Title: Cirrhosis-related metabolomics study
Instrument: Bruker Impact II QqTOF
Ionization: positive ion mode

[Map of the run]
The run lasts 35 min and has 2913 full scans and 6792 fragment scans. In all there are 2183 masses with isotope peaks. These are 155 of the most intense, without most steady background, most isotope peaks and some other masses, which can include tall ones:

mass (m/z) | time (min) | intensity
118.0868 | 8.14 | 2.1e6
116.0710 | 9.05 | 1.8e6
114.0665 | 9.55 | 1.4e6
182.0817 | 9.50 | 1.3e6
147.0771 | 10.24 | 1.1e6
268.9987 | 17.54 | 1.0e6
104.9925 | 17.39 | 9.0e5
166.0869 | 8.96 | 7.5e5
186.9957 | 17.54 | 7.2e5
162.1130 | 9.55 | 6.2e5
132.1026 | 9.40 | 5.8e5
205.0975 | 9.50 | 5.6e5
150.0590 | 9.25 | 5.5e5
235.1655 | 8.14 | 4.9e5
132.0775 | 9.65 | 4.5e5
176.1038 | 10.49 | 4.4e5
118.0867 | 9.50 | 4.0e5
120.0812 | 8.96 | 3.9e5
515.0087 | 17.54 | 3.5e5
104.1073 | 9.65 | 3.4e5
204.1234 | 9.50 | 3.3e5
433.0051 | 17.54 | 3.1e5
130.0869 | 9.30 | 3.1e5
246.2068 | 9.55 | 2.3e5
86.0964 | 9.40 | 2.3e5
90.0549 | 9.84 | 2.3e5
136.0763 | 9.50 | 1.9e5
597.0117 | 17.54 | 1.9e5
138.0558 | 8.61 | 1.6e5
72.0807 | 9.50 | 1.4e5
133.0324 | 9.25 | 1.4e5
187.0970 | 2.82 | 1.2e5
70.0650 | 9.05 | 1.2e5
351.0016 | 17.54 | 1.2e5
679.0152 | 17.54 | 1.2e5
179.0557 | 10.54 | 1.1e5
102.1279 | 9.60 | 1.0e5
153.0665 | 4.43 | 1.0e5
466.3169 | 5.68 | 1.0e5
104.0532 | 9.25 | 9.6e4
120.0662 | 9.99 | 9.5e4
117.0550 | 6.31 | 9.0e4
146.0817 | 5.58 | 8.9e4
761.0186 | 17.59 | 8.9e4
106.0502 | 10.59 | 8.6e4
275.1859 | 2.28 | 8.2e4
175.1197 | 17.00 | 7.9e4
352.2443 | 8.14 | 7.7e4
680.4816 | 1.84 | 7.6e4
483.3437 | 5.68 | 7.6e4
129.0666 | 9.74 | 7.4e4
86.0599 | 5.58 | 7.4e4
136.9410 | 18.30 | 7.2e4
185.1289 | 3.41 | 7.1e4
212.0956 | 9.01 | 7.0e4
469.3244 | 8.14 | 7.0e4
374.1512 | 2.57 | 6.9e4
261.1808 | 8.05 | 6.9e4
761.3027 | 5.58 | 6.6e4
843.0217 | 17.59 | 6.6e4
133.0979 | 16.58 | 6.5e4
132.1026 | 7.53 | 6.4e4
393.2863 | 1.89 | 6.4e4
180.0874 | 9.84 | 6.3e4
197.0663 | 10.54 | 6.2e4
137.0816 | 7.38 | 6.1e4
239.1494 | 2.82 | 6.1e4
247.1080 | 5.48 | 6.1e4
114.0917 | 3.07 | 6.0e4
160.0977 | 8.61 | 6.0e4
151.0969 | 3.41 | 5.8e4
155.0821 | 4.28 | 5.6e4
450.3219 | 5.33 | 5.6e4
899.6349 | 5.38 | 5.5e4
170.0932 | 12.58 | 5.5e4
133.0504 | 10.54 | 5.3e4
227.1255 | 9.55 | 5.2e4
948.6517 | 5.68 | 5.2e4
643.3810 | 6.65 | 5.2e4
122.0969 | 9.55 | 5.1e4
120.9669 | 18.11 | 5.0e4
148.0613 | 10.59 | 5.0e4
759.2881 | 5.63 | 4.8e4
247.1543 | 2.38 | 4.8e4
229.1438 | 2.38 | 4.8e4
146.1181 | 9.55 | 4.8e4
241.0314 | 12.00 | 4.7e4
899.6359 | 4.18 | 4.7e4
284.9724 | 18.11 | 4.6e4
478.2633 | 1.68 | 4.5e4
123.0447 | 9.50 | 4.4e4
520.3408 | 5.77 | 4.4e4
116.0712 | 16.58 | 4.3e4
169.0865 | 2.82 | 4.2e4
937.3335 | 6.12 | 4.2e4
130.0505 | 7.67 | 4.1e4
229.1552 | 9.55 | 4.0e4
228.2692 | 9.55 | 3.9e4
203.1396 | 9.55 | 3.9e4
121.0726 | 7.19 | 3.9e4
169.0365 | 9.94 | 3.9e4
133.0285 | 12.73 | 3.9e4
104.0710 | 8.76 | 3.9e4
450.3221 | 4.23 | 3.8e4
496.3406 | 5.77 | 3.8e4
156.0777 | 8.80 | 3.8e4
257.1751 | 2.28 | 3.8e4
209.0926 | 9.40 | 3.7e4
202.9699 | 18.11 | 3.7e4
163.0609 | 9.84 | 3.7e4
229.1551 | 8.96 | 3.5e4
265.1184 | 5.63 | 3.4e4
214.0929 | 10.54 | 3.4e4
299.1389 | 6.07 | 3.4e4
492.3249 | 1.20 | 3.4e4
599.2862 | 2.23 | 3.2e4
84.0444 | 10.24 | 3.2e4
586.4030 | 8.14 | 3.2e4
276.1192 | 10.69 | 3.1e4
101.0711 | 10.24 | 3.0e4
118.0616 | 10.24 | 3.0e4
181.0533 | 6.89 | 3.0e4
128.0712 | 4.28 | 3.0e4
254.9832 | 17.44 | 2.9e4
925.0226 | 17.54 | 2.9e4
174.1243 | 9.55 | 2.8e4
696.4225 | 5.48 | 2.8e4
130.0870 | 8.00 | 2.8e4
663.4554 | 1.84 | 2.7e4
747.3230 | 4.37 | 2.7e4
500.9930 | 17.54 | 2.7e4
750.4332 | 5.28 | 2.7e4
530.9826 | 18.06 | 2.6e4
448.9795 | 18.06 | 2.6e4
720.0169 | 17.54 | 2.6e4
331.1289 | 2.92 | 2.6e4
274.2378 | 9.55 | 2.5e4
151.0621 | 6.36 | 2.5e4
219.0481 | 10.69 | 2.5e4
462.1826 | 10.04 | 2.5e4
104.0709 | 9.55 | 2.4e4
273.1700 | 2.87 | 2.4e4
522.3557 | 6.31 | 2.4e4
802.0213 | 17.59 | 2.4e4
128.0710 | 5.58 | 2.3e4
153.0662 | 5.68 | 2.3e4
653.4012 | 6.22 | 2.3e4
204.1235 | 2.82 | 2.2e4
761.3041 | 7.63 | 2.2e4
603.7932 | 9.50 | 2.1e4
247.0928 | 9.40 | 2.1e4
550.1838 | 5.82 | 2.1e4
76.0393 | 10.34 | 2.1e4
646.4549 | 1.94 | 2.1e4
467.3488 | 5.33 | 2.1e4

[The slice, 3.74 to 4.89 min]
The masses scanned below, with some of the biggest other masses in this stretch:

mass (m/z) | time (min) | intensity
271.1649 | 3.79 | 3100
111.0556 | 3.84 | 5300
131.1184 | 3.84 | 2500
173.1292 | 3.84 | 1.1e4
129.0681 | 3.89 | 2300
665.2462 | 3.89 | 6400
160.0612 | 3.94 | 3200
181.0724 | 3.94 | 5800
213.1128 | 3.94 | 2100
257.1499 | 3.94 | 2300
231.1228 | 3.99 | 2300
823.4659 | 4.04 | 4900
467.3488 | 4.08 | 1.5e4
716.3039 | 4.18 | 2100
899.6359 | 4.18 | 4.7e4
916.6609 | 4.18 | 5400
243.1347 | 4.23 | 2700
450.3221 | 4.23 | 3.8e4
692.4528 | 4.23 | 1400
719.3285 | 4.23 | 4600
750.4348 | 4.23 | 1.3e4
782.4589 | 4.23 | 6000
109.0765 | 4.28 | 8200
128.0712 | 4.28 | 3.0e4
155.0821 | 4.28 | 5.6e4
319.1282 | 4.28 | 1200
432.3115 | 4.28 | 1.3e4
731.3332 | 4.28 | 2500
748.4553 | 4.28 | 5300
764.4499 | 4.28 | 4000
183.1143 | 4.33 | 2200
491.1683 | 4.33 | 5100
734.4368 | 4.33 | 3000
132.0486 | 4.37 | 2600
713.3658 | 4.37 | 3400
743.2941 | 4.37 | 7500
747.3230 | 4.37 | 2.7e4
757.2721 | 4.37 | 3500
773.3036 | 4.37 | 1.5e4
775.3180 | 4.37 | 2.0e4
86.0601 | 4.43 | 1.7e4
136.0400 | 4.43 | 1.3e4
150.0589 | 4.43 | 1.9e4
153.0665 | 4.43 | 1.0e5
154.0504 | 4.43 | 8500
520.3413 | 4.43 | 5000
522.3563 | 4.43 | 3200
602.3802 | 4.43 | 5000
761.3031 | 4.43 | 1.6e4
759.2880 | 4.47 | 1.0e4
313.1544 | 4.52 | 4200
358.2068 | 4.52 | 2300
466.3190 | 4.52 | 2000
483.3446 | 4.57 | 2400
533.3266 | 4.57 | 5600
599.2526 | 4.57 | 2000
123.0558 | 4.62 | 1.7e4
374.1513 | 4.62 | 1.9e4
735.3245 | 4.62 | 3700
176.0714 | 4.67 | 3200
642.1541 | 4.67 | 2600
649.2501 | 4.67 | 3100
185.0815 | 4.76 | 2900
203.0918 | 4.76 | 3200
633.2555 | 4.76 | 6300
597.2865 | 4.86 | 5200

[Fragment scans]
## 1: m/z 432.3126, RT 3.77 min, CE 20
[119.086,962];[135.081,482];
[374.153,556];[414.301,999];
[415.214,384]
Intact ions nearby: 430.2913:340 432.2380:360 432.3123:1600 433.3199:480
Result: The ion is C26H42NO4+. Possibly formed in the source.
Annotated peaks: 119.086 = C9H11+ | 135.081 = C9H11O+ | 414.301 = C26H40NO3+ loss of H2O

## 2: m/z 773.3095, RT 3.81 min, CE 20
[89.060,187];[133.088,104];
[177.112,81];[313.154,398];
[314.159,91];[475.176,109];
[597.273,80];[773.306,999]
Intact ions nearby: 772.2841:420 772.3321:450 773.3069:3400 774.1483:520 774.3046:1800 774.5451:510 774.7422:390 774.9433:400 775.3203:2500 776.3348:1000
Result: Precursor loses C6H8O6 to 597.273. Fragments with one fitting formula: 89.060 C4H9O2+.

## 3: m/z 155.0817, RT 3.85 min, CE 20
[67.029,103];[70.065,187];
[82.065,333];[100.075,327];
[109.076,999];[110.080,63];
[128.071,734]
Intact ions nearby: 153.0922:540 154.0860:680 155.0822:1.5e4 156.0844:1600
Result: [M+H]+ of C7H10N2O2, probably 1-(cyanomethyl)pyrrolidine-2-carboxylic acid, N#CCN1CCCC1C(=O)O. Class: Carboxylic acids and derivatives.
Structure candidates for C7H10N2O2 [M+H]+, most likely first: 1-(cyanomethyl)pyrrolidine-2-carboxylic acid, N#CCN1CCCC1C(=O)O (72%) | none of these (28%)
Annotated peaks: 67.029 = C3H3N2+ loss of C4H8O2 | 70.065 = C4H8N+ pyrrolinium (proline/pyrrolidine immonium) | 82.065 = C5H8N+ loss of C2H3NO2 | 100.075 = C5H10NO+ loss of C2HNO | 109.076 = C6H9N2+ loss of CH2O2 | 128.071 = C6H10NO2+ loss of HCN

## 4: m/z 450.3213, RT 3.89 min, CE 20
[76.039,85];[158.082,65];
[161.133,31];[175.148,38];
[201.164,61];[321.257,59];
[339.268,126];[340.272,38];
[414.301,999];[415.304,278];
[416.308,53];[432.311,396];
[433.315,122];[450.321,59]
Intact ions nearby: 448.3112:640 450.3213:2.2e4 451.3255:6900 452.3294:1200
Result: Putatively Glycoursodeoxycholic acid (C26H43NO5, [M+H]+): CC(CCC(=O)NCC(=O)O)C1CCC2C3C(O)CC4CC(O)CCC4(C)C3CCC12C Alternative with the same formula: Glycohyodeoxycholic acid (CC(CCC(=O)NCC(=O)O)C1CCC2C3CC(O)C4CC(O)CCC4(C)C3CCC12C). Compound class: Steroids and steroid derivatives.
Annotated peaks: 158.082 = C7H12NO3+ | 161.133 = C12H17+ | 175.148 = C13H19+ | 201.164 = C15H21+ | 321.257 = C24H33+ | 339.268 = C24H35O+ | 414.301 = C26H40NO3+ loss of 2 H2O | 432.311 = C26H42NO4+ loss of H2O | 450.321 = C26H44NO5+ precursor

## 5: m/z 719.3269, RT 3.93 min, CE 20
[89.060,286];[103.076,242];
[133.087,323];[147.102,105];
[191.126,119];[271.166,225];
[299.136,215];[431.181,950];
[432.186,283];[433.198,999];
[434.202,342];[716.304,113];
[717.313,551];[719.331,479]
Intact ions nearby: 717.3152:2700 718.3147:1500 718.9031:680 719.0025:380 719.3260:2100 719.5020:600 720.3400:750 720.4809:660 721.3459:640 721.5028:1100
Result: Fragments with one fitting formula: 89.060 C4H9O2+. Ranked ion formulas (unconfirmed): C35H52NaO14+, score 0.09.

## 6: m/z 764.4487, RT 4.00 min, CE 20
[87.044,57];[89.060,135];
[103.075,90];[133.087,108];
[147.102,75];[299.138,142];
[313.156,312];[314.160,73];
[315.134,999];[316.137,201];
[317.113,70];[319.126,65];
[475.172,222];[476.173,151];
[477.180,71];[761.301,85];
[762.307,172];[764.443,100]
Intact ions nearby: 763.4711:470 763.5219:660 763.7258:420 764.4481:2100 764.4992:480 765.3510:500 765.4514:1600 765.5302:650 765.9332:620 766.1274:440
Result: Fragments with one fitting formula: 89.060 C4H9O2+, 87.044 C4H7O2+.

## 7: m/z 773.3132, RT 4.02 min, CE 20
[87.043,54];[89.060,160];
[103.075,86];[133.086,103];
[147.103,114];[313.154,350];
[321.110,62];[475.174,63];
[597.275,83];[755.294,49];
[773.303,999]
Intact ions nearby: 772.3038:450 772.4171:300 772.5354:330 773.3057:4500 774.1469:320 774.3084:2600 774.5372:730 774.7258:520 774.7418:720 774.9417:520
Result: Fragments with one fitting formula: 89.060 C4H9O2+, 87.043 C4H7O2+.

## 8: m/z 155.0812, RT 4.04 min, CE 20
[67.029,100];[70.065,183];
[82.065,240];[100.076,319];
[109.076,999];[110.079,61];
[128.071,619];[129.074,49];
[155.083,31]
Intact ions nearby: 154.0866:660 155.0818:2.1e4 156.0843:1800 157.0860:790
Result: [M+H]+ of C7H10N2O2, probably 1-(cyanomethyl)pyrrolidine-2-carboxylic acid, N#CCN1CCCC1C(=O)O. Class: Carboxylic acids and derivatives.
Structure candidates for C7H10N2O2 [M+H]+, most likely first: 1-(cyanomethyl)pyrrolidine-2-carboxylic acid, N#CCN1CCCC1C(=O)O (72%) | none of these (28%)
Annotated peaks: 67.029 = C3H3N2+ loss of C4H8O2 | 70.065 = C4H8N+ pyrrolinium (proline/pyrrolidine immonium) | 82.065 = C5H8N+ loss of C2H3NO2 | 100.076 = C5H10NO+ loss of C2HNO | 109.076 = C6H9N2+ loss of CH2O2 | 128.071 = C6H10NO2+ loss of HCN | 155.083 = C7H11N2O2+ precursor

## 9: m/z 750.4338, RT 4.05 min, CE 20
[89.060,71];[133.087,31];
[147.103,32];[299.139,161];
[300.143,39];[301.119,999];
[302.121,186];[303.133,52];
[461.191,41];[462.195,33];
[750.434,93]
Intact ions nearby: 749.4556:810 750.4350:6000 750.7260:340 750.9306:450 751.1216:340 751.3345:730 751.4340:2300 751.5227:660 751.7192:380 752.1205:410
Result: Fragments with one fitting formula: 89.060 C4H9O2+. Ranked ion formulas (unconfirmed): C38H66NNaO10P+, score 0.11.

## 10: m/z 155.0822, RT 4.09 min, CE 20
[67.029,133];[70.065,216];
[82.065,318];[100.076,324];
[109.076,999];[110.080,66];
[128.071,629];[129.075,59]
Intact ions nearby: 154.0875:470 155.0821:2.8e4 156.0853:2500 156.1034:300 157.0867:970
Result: [M+H]+ of C7H10N2O2, probably 1-(cyanomethyl)pyrrolidine-2-carboxylic acid, N#CCN1CCCC1C(=O)O. Class: Carboxylic acids and derivatives.
Structure candidates for C7H10N2O2 [M+H]+, most likely first: 1-(cyanomethyl)pyrrolidine-2-carboxylic acid, N#CCN1CCCC1C(=O)O (72%) | none of these (28%)
Annotated peaks: 67.029 = C3H3N2+ loss of C4H8O2 | 70.065 = C4H8N+ pyrrolinium (proline/pyrrolidine immonium) | 82.065 = C5H8N+ loss of C2H3NO2 | 100.076 = C5H10NO+ loss of C2HNO | 109.076 = C6H9N2+ loss of CH2O2 | 128.071 = C6H10NO2+ loss of HCN

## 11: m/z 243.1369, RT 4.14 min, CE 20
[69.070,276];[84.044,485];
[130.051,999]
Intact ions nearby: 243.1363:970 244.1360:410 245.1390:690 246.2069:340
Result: C11H19N2O4+; most likely C11H18N2O4 as [M+H]+. No structure assigned. This scan alone may not settle the call.
Structure candidates for C11H18N2O4 [M+H]+, most likely first: Pyroglutamylleucine, CC(C)CC(NC(=O)C1CCC(=O)N1)C(=O)O (21%) | none of these (79%)
Annotated peaks: 69.070 = C5H9+ loss of C6H10N2O4 | 84.044 = C4H6NO+ loss of C7H13NO3 | 130.051 = C5H8NO3+ loss of C6H11NO

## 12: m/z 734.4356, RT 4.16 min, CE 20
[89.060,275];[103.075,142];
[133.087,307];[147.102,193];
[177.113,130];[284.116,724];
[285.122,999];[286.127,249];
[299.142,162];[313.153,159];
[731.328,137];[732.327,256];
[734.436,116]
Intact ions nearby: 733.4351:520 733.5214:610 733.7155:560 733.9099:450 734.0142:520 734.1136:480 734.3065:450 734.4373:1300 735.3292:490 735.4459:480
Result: Fragments with one fitting formula: 89.060 C4H9O2+. Ranked ion formulas (unconfirmed): C36H64NO14+, score 0.11. The spectrum may be mixed.

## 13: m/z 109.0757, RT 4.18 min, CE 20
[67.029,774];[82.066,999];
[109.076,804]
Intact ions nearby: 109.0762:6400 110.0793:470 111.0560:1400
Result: This mass peaks at the same time as that of scan 3, whose fragments include this mass, so it may be a piece formed before the scan. From this scan alone: C6H9N2+; most likely C6H8N2 as [M+H]+. No structure assigned.
Structure candidates for C6H8N2 [M+H]+, most likely first: 2,5-dimethylpyrazine, Cc1cnc(C)cn1 (5%) | 4,6-dimethyl-1H-pyrimidine, CC1=C=C(C)NC=N1 (4%) | 2,3,4,5-tetrahydropyridine-6-carbonitrile, N#CC1=NCCCC1 (4%) | none of these (87%)
Annotated peaks: 67.029 = C3H3N2+ loss of C3H6 | 82.066 = C5H8N+ loss of HCN | 109.076 = C6H9N2+ precursor

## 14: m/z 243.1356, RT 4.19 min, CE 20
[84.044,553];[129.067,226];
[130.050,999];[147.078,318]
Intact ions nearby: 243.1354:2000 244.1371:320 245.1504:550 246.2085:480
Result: C11H19N2O4+; most likely C11H18N2O4 as [M+H]+. No structure assigned. Class: Carboxylic acids and derivatives.
Structure candidates for C11H18N2O4 [M+H]+, most likely first: 5-amino-2-(hex-2-enoylamino)-5-oxopentanoic acid, CCCC=CC(=O)NC(CCC(N)=O)C(=O)O (in silico) (19%) | none of these (81%)
Annotated peaks: 84.044 = C4H6NO+ loss of C7H13NO3 | 129.067 = C5H9N2O2+ loss of C6H10O2 | 130.050 = C5H8NO3+ loss of C6H11NO | 147.078 = C5H11N2O3+ loss of C6H8O

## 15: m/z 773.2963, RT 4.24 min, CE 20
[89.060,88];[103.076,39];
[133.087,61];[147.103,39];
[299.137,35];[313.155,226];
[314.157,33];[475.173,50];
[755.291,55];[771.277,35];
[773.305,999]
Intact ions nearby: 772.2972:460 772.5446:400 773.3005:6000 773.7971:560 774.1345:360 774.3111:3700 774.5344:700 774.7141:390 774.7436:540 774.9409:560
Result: Precursor loses H2O to 755.291. Fragments with one fitting formula: 89.060 C4H9O2+.

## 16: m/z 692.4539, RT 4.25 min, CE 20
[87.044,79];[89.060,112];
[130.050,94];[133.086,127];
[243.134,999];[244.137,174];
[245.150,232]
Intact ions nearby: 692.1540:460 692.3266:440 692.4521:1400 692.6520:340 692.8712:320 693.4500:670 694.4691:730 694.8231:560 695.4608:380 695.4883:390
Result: Fragments with one fitting formula: 89.060 C4H9O2+, 87.044 C4H7O2+. The spectrum may be mixed.

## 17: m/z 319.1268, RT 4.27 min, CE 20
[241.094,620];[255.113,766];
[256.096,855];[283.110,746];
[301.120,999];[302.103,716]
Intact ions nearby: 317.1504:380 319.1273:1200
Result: C16H19N2O5+; most likely C16H18N2O5 as [M+H]+. No structure assigned.
Structure candidates for C16H18N2O5 [M+H]+, most likely first: C=CC1=C(C)C(=O)NC1=CC1(O)NC(=O)C(CCC(=O)O)=C1C (16%) | C=CC1=C(C)C(=O)NC1(O)C=C1NC(=O)C(CCC(=O)O)=C1C (15%) | C=CC1=C(C)C(O)(C=C2NC(=O)C(CCC(=O)O)=C2C)NC1=O (12%) | C=CC1=C(C)C(=CC2(O)NC(=O)C(CCC(=O)O)=C2C)NC1=O (12%) | none of these (45%)
Annotated peaks: 255.113 = C15H15N2O2+ loss of CH2O2 + H2O | 256.096 = C15H14NO3+ loss of CH5NO2 | 283.110 = C16H15N2O3+ loss of 2 H2O | 301.120 = C16H17N2O4+ loss of H2O | 302.103 = C16H16NO5+ loss of NH3

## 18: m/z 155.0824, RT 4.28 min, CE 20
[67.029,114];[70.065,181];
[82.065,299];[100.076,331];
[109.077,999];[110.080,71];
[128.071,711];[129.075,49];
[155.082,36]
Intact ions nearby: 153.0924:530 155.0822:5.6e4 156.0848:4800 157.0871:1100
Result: [M+H]+ of C7H10N2O2, probably 1-(cyanomethyl)pyrrolidine-2-carboxylic acid, N#CCN1CCCC1C(=O)O. Class: Carboxylic acids and derivatives.
Structure candidates for C7H10N2O2 [M+H]+, most likely first: 1-(cyanomethyl)pyrrolidine-2-carboxylic acid, N#CCN1CCCC1C(=O)O (72%) | none of these (28%)
Annotated peaks: 67.029 = C3H3N2+ loss of C4H8O2 | 70.065 = C4H8N+ pyrrolinium (proline/pyrrolidine immonium) | 82.065 = C5H8N+ loss of C2H3NO2 | 100.076 = C5H10NO+ loss of C2HNO | 109.077 = C6H9N2+ loss of CH2O2 | 128.071 = C6H10NO2+ loss of HCN | 155.082 = C7H11N2O2+ precursor

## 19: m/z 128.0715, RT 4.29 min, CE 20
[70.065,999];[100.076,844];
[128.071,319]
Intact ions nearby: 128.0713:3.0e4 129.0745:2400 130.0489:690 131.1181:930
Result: This mass peaks at the same time as that of scan 3, whose fragments include this mass, so it may be a piece broken off in the ion source. Going by this scan only: The ion is C6H10NO2+. Possibly formed in the source.
Annotated peaks: 70.065 = C4H8N+ loss of C2H2O2 | 100.076 = C5H10NO+ loss of CO | 128.071 = C6H10NO2+ precursor

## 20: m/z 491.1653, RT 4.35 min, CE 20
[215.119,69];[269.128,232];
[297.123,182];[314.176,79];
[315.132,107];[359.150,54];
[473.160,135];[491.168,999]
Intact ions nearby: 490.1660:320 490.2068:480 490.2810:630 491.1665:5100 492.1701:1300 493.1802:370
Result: Ion formula probably C23H27N2O10+.
Annotated peaks: 215.119 = C13H15N2O+ | 269.128 = C16H17N2O2+ | 297.123 = C17H17N2O3+ loss of C6H10O7 | 314.176 = C19H24NO3+ loss of C4H3NO7 | 359.150 = C20H23O6+ loss of C3H4N2O4 | 473.160 = C23H25N2O9+ loss of H2O | 491.168 = C23H27N2O10+ precursor

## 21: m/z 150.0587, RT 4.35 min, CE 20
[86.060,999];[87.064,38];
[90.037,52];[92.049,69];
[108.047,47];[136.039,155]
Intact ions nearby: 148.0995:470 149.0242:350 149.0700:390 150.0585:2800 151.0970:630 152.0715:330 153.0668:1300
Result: C5H12NO2S+; most likely C5H11NO2S as [M+H]+. No structure assigned.
Annotated peaks: 86.060 = C4H8NO+ loss of CH4OS | 90.037 = C3H8NS+ loss of C2H4O2

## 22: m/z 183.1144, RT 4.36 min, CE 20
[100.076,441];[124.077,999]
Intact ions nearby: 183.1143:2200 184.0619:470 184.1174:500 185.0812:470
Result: The ion is C9H15N2O2+. This scan alone may not settle the call.
Structure candidates for C9H14N2O2 [M+H]+, most likely first: CC(=O)NCCCN1CC=CC1=O (in silico) (12%) | none of these (88%)
Annotated peaks: 100.076 = C5H10NO+ loss of C4H5NO | 124.077 = C7H10NO+ loss of C2H5NO

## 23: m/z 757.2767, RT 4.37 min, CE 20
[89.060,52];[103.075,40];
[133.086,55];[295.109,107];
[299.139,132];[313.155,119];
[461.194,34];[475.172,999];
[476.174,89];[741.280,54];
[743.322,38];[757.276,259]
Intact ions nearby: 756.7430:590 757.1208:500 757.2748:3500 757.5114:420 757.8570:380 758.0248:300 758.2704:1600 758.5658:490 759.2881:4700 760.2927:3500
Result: Fragments with one fitting formula: 89.060 C4H9O2+. Ranked ion formulas (unconfirmed): C42H42N2NaO10+, score 0.16.

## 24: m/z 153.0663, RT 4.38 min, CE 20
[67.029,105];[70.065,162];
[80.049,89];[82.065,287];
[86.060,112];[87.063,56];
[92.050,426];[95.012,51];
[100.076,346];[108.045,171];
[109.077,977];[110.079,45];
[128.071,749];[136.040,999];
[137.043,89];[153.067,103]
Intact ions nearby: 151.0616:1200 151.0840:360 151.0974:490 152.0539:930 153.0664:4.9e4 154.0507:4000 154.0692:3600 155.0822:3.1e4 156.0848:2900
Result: [M+H]+ of C7H8N2O2; best candidate, uncertain: N1-Methyl-4-pyridone-3-carboxamide, Cn1ccc(=O)c(C(N)=O)c1. Class: Pyridines and derivatives.
Structure candidates for C7H8N2O2 [M+H]+, most likely first: N1-Methyl-4-pyridone-3-carboxamide, Cn1ccc(=O)c(C(N)=O)c1 (69%) | 3,4-Diaminobenzoic acid, Nc1ccc(C(=O)O)cc1N (4%) | none of these (27%)
Annotated peaks: 67.029 = C3H3N2+ loss of C4H6O2 | 70.065 = C4H8N+ loss of C3HNO2 | 80.049 = C5H6N+ loss of C2H3NO2 | 82.065 = C5H8N+ loss of C2HNO2 | 86.060 = C4H8NO+ loss of C3HNO | 92.050 = C6H6N+ loss of CH3NO2 | 95.012 = C5H3O2+ loss of C2H6N2 | 108.045 = C6H6NO+ loss of CH3NO | 109.077 = C6H9N2+ loss of CO2 | 136.040 = C7H6NO2+ loss of NH3 | 153.067 = C7H9N2O2+ precursor

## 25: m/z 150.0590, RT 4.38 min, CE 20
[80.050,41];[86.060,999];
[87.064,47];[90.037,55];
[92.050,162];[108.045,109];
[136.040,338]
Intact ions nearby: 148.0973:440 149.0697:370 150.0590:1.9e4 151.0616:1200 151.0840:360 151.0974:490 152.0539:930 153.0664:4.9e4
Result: Ion formula probably C5H12NO2S+. This spectrum alone may not be enough to confirm it.
Annotated peaks: 80.050 = C5H6N+ | 86.060 = C4H8NO+ loss of CH4OS | 90.037 = C3H8NS+ loss of C2H4O2

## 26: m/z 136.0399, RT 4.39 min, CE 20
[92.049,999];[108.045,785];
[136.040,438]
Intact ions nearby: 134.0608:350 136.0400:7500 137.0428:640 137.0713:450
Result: Appears at about the same time as scan 24, and together they fit one molecule, C7H8N2O2, as [M+H]+ there and [M+H-NH3]+ here. That would make the ion C7H6NO2+.
Annotated peaks: 92.049 = C6H6N+ loss of CO2 | 108.045 = C6H6NO+ loss of CO | 136.040 = C7H6NO2+ precursor

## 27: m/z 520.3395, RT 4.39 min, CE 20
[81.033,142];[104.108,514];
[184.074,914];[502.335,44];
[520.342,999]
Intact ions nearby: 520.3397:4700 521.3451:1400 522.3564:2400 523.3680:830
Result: Likely the lipid LPC 18:2 (C26H50NO7P, [M+H]+).
Annotated peaks: 81.033 = C5H5O+ | 104.108 = C5H14NO+ | 184.074 = C5H15NO4P+ | 502.335 = C26H49NO6P+ loss of H2O | 520.342 = C26H51NO7P+ precursor

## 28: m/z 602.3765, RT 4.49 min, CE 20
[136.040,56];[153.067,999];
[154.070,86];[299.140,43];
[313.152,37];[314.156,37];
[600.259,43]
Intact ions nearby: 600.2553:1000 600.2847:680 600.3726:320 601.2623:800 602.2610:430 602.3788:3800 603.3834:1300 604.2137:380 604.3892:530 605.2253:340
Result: No confident match or formula.

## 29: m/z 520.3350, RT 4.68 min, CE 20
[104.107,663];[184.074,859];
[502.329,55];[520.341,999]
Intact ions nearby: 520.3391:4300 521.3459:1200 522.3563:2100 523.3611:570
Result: C26H51NO7P+; most likely C26H50NO7P as [M+H]+. No structure assigned. Class: Glycerophospholipids.
Annotated peaks: 104.107 = C5H14NO+ | 184.074 = C5H15NO4P+ | 502.329 = C26H49NO6P+ loss of H2O | 520.341 = C26H51NO7P+ precursor

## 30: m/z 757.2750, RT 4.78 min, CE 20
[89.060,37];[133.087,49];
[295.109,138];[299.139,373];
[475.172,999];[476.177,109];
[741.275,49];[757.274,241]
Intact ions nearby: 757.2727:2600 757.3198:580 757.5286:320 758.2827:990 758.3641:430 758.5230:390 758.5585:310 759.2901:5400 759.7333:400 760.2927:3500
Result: Ranked ion formulas (unconfirmed): C42H42N2NaO10+, score 0.33.

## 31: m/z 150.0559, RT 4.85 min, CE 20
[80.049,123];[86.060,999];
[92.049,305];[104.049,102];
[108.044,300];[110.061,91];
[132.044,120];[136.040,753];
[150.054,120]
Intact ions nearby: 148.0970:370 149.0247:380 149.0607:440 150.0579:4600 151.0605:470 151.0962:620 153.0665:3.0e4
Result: Ion formula probably C8H8NO2+.
Annotated peaks: 80.049 = C5H6N+ loss of C3H2O2 | 92.049 = C6H6N+ loss of C2H2O2 | 104.049 = C7H6N+ loss of CH2O2 | 108.044 = C6H6NO+ loss of C2H2O | 132.044 = C8H6NO+ loss of H2O | 136.040 = C7H6NO2+ loss of CH2 | 150.054 = C8H8NO2+ precursor

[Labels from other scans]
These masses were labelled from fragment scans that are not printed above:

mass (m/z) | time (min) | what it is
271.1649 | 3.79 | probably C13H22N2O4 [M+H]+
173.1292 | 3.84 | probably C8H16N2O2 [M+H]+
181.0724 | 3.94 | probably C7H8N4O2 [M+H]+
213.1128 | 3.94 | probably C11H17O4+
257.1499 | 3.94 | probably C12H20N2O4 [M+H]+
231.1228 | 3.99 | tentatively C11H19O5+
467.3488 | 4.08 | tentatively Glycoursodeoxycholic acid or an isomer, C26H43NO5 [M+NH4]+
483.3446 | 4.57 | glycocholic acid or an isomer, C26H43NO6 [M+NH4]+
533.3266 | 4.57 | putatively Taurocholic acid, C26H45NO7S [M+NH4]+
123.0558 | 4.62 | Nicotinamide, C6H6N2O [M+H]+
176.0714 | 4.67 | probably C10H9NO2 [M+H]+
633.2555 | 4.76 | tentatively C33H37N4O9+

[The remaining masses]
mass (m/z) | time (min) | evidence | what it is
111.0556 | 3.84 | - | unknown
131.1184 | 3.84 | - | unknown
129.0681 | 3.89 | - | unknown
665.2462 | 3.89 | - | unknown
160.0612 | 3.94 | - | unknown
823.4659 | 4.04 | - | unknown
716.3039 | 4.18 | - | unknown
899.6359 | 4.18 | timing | probably [2M+H]+ of the molecule that gives 450.3221 (putatively Glycoursodeoxycholic acid or an isomer)
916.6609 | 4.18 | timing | probably [2M+NH4]+ of the molecule that gives 450.3221 (putatively Glycoursodeoxycholic acid or an isomer)
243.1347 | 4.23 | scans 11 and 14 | probably C11H18N2O4 [M+H]+
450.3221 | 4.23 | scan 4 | putatively Glycoursodeoxycholic acid or an isomer, C26H43NO5 [M+H]+
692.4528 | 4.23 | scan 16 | unknown
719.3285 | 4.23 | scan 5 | unknown
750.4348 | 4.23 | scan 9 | unknown
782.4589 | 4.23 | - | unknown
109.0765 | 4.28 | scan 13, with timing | C6H9N2+, probably an in-source fragment of the molecule that gives 155.0821 (likely 1-(cyanomethyl)pyrrolidine-2-carboxylic acid)
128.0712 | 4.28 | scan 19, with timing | C6H10NO2+, probably an in-source fragment of the molecule that gives 155.0821 (likely 1-(cyanomethyl)pyrrolidine-2-carboxylic acid)
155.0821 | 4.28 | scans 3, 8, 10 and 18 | likely 1-(cyanomethyl)pyrrolidine-2-carboxylic acid, C7H10N2O2 [M+H]+
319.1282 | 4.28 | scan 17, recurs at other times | probably C16H18N2O5 [M+H]+ (perhaps background, or a peak's tail)
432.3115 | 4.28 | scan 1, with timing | C26H42NO4+, probably an in-source fragment of the molecule that gives 450.3221 (putatively Glycoursodeoxycholic acid or an isomer)
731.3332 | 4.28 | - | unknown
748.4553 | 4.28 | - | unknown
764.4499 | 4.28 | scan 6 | unknown
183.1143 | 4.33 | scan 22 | probably C9H15N2O2+
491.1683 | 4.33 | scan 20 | tentatively C23H27N2O10+
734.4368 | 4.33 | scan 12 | unknown
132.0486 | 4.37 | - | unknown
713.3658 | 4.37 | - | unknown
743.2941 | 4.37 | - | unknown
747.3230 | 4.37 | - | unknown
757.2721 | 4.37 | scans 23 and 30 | unknown
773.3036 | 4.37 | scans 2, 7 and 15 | unknown
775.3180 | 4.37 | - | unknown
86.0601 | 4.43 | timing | probably an in-source fragment of the molecule that gives 153.0665 (tentatively N1-Methyl-4-pyridone-3-carboxamide)
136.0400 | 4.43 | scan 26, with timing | probably [M+H-NH3]+ of the molecule that gives 153.0665 (tentatively N1-Methyl-4-pyridone-3-carboxamide)
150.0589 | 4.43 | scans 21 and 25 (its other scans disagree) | probably C5H11NO2S [M+H]+
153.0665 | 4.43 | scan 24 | tentatively N1-Methyl-4-pyridone-3-carboxamide, C7H8N2O2 [M+H]+
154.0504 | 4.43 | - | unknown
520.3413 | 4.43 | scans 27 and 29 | likely LPC 18:2, C26H50NO7P [M+H]+
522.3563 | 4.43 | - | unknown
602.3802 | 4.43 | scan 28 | unknown
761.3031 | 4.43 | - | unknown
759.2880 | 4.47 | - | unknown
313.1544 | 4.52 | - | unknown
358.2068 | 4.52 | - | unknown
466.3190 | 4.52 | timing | probably [M+H]+ of the molecule that gives 483.3446 (glycocholic acid or an isomer)
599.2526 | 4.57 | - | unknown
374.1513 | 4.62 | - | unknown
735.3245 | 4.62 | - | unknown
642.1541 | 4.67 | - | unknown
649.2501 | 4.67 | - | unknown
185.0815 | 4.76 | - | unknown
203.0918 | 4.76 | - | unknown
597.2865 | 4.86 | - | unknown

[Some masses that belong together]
- At 4.23 min, 4 masses probably come from one molecule, putatively Glycoursodeoxycholic acid or an isomer (C26H43NO5): 450.3221 [M+H]+, 899.6359 [2M+H]+, 916.6609 [2M+NH4]+ and 432.3115 fragment.
- At 4.28 min, 3 masses probably come from one molecule, likely 1-(cyanomethyl)pyrrolidine-2-carboxylic acid (C7H10N2O2): 155.0821 [M+H]+, 109.0765 fragment and 128.0712 fragment.
- At 4.43 min, 3 masses probably come from one molecule, tentatively N1-Methyl-4-pyridone-3-carboxamide (C7H8N2O2): 153.0665 [M+H]+, 136.0400 [M+H-NH3]+ and 86.0601 fragment.
- At 4.57 min, 2 masses probably come from one molecule, glycocholic acid or an isomer (C26H43NO6): 483.3446 [M+NH4]+ and 466.3190 [M+H]+.